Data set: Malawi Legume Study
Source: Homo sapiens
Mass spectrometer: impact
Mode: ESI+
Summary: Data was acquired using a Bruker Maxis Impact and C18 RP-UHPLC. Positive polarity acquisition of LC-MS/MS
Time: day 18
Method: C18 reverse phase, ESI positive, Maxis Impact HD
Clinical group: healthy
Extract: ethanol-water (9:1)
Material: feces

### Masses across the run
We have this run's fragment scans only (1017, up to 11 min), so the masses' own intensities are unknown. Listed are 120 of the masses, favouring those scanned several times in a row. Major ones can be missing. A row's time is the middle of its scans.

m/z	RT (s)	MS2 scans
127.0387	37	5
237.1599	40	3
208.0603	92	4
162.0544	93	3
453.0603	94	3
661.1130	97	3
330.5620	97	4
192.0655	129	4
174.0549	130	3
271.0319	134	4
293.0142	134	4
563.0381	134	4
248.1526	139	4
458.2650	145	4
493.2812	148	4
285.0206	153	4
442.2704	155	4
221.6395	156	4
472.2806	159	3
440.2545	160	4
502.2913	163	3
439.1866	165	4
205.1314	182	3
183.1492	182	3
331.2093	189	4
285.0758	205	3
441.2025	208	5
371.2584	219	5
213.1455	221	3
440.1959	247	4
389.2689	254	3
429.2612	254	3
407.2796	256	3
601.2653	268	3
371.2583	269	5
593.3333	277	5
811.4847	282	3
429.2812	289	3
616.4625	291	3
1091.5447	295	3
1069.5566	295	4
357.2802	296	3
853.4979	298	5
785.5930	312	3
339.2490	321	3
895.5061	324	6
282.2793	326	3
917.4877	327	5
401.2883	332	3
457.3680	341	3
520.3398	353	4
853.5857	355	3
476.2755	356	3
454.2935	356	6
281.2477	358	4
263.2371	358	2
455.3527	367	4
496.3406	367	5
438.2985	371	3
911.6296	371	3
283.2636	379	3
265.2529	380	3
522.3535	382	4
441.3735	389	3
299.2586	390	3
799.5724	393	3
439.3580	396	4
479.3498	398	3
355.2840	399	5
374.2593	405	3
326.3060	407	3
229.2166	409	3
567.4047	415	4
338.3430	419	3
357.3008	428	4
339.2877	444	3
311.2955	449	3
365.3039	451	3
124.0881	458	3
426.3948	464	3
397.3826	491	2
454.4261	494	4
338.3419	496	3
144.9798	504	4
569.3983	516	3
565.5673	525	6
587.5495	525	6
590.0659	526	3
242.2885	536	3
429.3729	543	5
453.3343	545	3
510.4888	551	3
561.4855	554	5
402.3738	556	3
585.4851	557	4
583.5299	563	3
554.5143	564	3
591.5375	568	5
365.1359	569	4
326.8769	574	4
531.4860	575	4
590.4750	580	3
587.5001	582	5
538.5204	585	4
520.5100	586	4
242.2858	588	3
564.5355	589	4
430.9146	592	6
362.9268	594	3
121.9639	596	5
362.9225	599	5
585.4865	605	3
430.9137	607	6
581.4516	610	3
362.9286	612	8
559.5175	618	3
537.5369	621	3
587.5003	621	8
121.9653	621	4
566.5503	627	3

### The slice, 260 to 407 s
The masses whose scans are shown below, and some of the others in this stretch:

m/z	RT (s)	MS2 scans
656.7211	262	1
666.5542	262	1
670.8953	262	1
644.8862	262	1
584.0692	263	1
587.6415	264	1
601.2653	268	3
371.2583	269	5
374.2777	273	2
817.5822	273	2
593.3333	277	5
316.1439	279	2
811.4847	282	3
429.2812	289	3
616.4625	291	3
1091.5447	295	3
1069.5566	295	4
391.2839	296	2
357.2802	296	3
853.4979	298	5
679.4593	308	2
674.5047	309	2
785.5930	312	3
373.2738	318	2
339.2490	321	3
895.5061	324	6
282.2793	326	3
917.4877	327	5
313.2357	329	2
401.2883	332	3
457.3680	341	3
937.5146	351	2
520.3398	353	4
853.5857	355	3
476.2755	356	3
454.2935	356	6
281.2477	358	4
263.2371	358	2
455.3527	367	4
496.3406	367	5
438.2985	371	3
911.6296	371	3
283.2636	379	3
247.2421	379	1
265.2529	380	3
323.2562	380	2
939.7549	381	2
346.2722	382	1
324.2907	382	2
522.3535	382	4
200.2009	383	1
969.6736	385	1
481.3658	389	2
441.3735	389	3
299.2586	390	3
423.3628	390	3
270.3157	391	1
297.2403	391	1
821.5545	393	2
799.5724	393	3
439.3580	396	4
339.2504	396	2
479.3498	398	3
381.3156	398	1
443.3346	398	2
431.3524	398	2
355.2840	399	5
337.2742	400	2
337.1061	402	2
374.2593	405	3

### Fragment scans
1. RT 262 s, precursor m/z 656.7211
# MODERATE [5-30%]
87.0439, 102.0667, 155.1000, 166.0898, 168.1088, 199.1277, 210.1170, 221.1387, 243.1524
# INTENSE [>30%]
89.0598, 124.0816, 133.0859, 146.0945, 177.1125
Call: By mass alone: 89.0598 C4H9O2+, 87.0439 C4H7O2+. Often a marker: 89.0598 (polyethylene glycol unit); isomers are possible.

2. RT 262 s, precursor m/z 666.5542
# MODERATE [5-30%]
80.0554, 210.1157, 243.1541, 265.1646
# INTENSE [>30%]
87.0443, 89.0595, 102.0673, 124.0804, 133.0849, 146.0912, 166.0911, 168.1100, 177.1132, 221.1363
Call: By mass alone: 89.0595 C4H9O2+, 87.0443 C4H7O2+. Often a marker: 89.0595 (polyethylene glycol unit); isomers are possible.

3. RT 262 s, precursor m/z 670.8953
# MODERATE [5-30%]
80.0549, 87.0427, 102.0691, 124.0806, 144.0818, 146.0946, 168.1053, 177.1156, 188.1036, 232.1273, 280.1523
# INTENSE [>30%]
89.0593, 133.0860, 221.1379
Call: By mass alone: 144.0818 C10H10N+, 89.0593 C4H9O2+. Often a marker: 89.0593 (polyethylene glycol unit); isomers are possible.

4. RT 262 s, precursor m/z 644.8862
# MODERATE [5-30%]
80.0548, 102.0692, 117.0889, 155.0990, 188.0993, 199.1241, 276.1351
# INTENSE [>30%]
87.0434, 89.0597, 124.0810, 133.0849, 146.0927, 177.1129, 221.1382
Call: By mass alone: 89.0597 C4H9O2+, 87.0434 C4H7O2+. Often a marker: 89.0597 (polyethylene glycol unit); isomers are possible.

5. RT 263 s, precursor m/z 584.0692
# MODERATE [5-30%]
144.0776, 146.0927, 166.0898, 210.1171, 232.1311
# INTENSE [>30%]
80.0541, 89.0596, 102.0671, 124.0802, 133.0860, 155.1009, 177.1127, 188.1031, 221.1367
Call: By mass alone: 89.0596 C4H9O2+. Often a marker: 89.0596 (polyethylene glycol unit); isomers are possible.

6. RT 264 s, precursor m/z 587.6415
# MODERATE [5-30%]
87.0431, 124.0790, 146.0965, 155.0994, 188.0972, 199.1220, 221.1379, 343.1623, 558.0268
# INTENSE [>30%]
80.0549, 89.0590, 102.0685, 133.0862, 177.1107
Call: By mass alone: 146.0965 C10H12N+, 89.0590 C4H9O2+, 87.0431 C4H7O2+. Often a marker: 89.0590 (polyethylene glycol unit); isomers are possible.

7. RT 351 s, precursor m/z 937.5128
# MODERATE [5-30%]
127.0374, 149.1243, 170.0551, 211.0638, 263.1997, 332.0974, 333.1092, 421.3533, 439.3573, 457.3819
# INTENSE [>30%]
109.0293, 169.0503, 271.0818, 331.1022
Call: Likely formula C49H76O17 ([M+H]+, ion C49H77O17+). (p = 0.82) Likely class: Prenol lipids. A better scan would help confirm this.

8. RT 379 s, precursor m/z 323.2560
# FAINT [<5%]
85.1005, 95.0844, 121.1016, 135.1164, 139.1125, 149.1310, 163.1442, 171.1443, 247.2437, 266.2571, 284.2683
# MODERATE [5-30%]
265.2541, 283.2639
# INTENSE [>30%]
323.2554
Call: Ion formula probably C18H36NaO3+. (p = 0.85)

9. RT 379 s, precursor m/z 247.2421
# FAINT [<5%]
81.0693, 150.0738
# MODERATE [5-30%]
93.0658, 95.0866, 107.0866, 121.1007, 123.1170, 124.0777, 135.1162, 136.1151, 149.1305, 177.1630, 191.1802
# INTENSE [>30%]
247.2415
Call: The ion is C18H31+.

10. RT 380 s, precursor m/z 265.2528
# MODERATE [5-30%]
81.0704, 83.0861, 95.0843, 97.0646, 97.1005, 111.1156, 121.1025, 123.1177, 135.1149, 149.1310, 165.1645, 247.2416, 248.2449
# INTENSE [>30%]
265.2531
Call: Likely formula C18H34O2 ([M+H-H2O]+, ion C18H33O+). (p = 0.81) Likely class: Fatty Acyls.

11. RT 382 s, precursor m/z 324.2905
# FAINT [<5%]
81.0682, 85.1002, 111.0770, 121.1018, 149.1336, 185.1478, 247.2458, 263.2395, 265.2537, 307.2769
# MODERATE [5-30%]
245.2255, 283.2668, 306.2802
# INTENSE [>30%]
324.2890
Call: The ion is C20H38NO2+.

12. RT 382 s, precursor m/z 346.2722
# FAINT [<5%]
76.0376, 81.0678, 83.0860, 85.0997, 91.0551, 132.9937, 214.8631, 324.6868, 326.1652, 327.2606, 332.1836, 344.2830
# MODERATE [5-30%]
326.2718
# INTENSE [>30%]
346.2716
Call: Ion formula probably C22H36NO2+. A better scan would help confirm this.

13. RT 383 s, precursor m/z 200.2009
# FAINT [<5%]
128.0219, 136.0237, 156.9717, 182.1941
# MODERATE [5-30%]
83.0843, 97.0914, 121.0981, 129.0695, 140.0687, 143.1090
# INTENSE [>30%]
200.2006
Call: Ion formula probably C12H26NO+.

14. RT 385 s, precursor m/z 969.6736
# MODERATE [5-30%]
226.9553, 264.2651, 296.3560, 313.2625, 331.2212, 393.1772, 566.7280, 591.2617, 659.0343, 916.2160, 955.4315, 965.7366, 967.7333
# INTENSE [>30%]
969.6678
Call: The ion is C48H98NaO17+. Another ion of the same compound would help confirm this.

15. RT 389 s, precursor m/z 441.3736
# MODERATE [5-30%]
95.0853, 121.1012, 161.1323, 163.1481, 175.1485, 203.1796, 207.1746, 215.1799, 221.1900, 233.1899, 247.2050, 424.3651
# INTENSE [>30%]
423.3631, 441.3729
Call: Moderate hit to Soyaspongenol C, CC1(C)C=CC2(C)CCC3(C)C(=CCC4C5(C)CCC(O)C(C)(CO)C5CCC43C)C2C1; C30H48O2 as [M+H]+. The formula is firmer than the structure. Belongs to Prenol lipids.

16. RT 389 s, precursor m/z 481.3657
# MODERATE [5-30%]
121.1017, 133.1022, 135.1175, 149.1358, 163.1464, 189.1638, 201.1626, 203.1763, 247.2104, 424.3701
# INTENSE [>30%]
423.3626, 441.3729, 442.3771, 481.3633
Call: Likely formula C30H50O3 ([M+Na]+, ion C30H50NaO3+). (p = 0.82)

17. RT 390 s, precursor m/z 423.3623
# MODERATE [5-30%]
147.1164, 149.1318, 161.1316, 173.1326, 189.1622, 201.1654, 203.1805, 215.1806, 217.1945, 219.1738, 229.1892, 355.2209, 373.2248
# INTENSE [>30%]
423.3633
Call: Comes out with scan 15, and the two masses fit one molecule, C30H48O2, as [M+H]+ there and [M+H-H2O]+ here. That would make the ion C30H47O+.

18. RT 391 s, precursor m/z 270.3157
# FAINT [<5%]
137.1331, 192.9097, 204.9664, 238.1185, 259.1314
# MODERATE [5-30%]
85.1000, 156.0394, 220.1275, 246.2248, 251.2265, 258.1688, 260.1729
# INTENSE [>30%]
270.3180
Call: The ion is C18H40N+.

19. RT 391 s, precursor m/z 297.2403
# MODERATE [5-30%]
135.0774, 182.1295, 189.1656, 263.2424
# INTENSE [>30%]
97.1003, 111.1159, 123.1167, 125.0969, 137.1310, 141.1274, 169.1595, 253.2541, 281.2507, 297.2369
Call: By mass alone: 123.1167 C9H15+, 111.1159 C8H15+, 97.1003 C7H13+.

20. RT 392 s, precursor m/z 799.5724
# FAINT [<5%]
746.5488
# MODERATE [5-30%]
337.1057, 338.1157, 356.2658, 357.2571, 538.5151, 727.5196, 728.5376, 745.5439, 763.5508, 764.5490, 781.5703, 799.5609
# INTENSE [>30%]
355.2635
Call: Likely formula C48H78O9 ([M+H]+, ion C48H79O9+). (p = 0.84).
Chance of each structure for C48H78O9 [M+H]+:
CC(CCC(=O)OC1CCC2(C)C(C1)CC(O)C1C2CC(O)C2(C)C(C(C)CCC(=O)O)CCC12)C1CCC2C3C(O)CC4CC(O)CCC4(C)C3CC(O)C12C, p=0.48
CC(CCC(=O)OC(=O)CCC(C)C1CCC2C3C(O)CC4CC(O)CCC4(C)C3CC(O)C12C)C1CCC2C3C(O)CC4CC(O)CCC4(C)C3CC(O)C12C, p=0.07
none of these, p=0.45

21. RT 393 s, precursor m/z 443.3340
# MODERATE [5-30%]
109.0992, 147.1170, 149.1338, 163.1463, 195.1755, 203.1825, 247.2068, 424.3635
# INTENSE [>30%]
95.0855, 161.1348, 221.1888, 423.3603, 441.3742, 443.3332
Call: Likely formula C23H48O6 ([M+Na]+, ion C23H48NaO6+). Another ion of the same compound would help confirm this. (p = 0.73)

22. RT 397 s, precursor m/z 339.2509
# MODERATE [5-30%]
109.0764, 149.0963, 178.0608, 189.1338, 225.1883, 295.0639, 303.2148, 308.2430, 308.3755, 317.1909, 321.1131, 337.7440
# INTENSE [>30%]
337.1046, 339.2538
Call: Ion formula probably C20H35O4+. A better scan would help confirm this. Much of the strong signal is not assigned to this ion.

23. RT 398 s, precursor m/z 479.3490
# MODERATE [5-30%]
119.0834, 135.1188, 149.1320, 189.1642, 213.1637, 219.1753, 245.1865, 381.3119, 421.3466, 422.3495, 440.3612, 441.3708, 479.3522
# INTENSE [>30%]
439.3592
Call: Likely formula C30H48O3 ([M+Na]+, ion C30H48NaO3+). (p = 0.81).
Chance of each structure for C30H48O3 [M+Na]+:
Trametenolic acid, CC(C)=CCCC(C(=O)O)C1CCC2(C)C3=C(CCC12C)C1(C)CCC(O)C(C)(C)C1CC3, p=0.04
Oleanolic acid, CC1(C)CCC2(C(=O)O)CCC3(C)C(=CCC4C5(C)CCC(O)C(C)(C)C5CCC43C)C2C1, p=0.04
Ganoderique acid Z, CC(=CCCC(C)C1CCC2(C)C3=C(CCC12C)C1(C)CCC(O)C(C)(C)C1CC3)C(=O)O, p=0.04
Bryonolic acid, CC1(C(=O)O)CCC2(C)CCC3(C)C4=C(CCC3(C)C2C1)C1(C)CCC(O)C(C)(C)C1CC4, p=0.04
Katonic acid, CC1(C(=O)O)CCC2(C)CCC3(C)C(=CCC4C5(C)CCC(O)C(C)(C)C5CCC43C)C2C1, p=0.03
none of these, p=0.81

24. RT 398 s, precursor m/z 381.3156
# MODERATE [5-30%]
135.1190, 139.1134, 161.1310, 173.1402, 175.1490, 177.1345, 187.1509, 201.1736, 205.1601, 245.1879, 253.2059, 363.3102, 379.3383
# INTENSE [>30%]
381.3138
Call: Ion formula probably C27H41O+.

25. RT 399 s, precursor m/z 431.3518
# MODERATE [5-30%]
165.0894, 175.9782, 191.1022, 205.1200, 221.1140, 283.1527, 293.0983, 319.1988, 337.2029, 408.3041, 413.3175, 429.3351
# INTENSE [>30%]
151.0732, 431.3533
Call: Ion formula probably C28H47O3+. Much of the strong signal is not assigned to this ion.

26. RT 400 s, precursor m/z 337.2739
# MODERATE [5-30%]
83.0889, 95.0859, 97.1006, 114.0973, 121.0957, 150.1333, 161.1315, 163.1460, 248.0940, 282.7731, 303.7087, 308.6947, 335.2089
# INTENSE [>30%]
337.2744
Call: The ion is C21H37O3+.

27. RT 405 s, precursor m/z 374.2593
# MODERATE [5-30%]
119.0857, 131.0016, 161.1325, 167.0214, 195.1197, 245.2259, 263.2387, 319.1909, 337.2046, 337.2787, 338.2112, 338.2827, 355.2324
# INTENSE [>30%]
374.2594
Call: Neutral losses: HCl to 338.2827. By mass alone: 161.1325 C12H17+, 119.0857 C9H11+.

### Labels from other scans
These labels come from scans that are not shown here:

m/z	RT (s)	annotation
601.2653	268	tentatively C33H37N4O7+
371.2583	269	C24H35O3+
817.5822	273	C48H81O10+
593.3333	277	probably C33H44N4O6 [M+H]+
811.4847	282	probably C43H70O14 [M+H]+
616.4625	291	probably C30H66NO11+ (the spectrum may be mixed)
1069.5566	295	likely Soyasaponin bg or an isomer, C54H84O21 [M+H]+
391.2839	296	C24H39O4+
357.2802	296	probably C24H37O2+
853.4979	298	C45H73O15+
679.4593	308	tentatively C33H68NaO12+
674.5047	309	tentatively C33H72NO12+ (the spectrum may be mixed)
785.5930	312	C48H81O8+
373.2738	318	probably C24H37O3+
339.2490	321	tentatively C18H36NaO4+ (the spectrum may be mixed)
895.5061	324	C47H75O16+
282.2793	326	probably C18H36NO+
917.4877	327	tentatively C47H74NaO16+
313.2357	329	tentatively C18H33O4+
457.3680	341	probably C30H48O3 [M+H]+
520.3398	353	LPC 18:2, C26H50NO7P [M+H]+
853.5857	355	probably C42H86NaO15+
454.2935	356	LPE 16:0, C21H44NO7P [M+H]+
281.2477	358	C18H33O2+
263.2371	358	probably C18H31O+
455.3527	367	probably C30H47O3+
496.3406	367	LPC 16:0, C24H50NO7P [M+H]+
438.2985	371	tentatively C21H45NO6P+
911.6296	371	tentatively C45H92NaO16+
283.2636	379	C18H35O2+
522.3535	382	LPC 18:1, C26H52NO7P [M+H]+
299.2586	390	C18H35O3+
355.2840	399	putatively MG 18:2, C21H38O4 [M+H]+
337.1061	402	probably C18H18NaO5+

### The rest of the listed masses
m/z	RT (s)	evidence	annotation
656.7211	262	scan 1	no label
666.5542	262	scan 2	no label
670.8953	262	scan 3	no label
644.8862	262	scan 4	no label
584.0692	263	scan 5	no label
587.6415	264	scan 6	no label
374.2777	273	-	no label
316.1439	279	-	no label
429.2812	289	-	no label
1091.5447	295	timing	probably [M+Na]+ of the molecule that gives 1069.5566 (likely Soyasaponin bg or an isomer)
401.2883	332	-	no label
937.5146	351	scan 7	probably C49H76O17 [M+H]+
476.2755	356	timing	probably [M+Na]+ of the molecule that gives 454.2935 (LPE 16:0)
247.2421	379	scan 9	probably C18H31+
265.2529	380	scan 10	probably C18H34O2 [M+H-H2O]+
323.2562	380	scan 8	tentatively C18H36NaO3+
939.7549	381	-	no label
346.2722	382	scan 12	tentatively C22H36NO2+
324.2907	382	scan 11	probably C20H38NO2+
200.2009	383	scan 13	tentatively C12H26NO+
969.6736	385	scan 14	probably C48H98NaO17+
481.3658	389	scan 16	probably C30H50O3 [M+Na]+
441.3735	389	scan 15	tentatively Soyaspongenol C or an isomer, C30H48O2 [M+H]+
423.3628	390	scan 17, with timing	probably [M+H-H2O]+ of the molecule that gives 441.3735 (tentatively Soyaspongenol C or an isomer)
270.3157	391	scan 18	probably C18H40N+
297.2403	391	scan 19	no label
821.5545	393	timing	probably [M+Na]+ of the molecule that gives 799.5724 (C48H78O9)
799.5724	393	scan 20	probably C48H78O9 [M+H]+
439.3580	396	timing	probably [M+H-H2O]+ of the molecule that gives 479.3498 (C30H48O3)
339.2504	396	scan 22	tentatively C20H35O4+ (the spectrum may be mixed)
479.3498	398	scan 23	probably C30H48O3 [M+Na]+
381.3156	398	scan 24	tentatively C27H41O+
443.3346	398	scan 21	probably C23H48O6 [M+Na]+
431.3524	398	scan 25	tentatively C28H47O3+ (the spectrum may be mixed)
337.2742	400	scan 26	probably C21H37O3+
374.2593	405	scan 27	no label

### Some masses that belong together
- At 295 s, 2 masses probably come from one molecule, likely Soyasaponin bg or an isomer (C54H84O21): 1069.5566 [M+H]+ and 1091.5447 [M+Na]+.
- At 356 s, 2 masses probably come from one molecule, LPE 16:0 (C21H44NO7P): 454.2935 [M+H]+ and 476.2755 [M+Na]+.
- At 389 s, 2 masses probably come from one molecule, tentatively Soyaspongenol C or an isomer (C30H48O2): 441.3735 [M+H]+ and 423.3628 [M+H-H2O]+.
- At 393 s, 2 masses probably come from one molecule, C48H78O9: 799.5724 [M+H]+ and 821.5545 [M+Na]+.
- At 398 s, 2 masses probably come from one molecule, C30H48O3: 479.3498 [M+Na]+ and 439.3580 [M+H-H2O]+.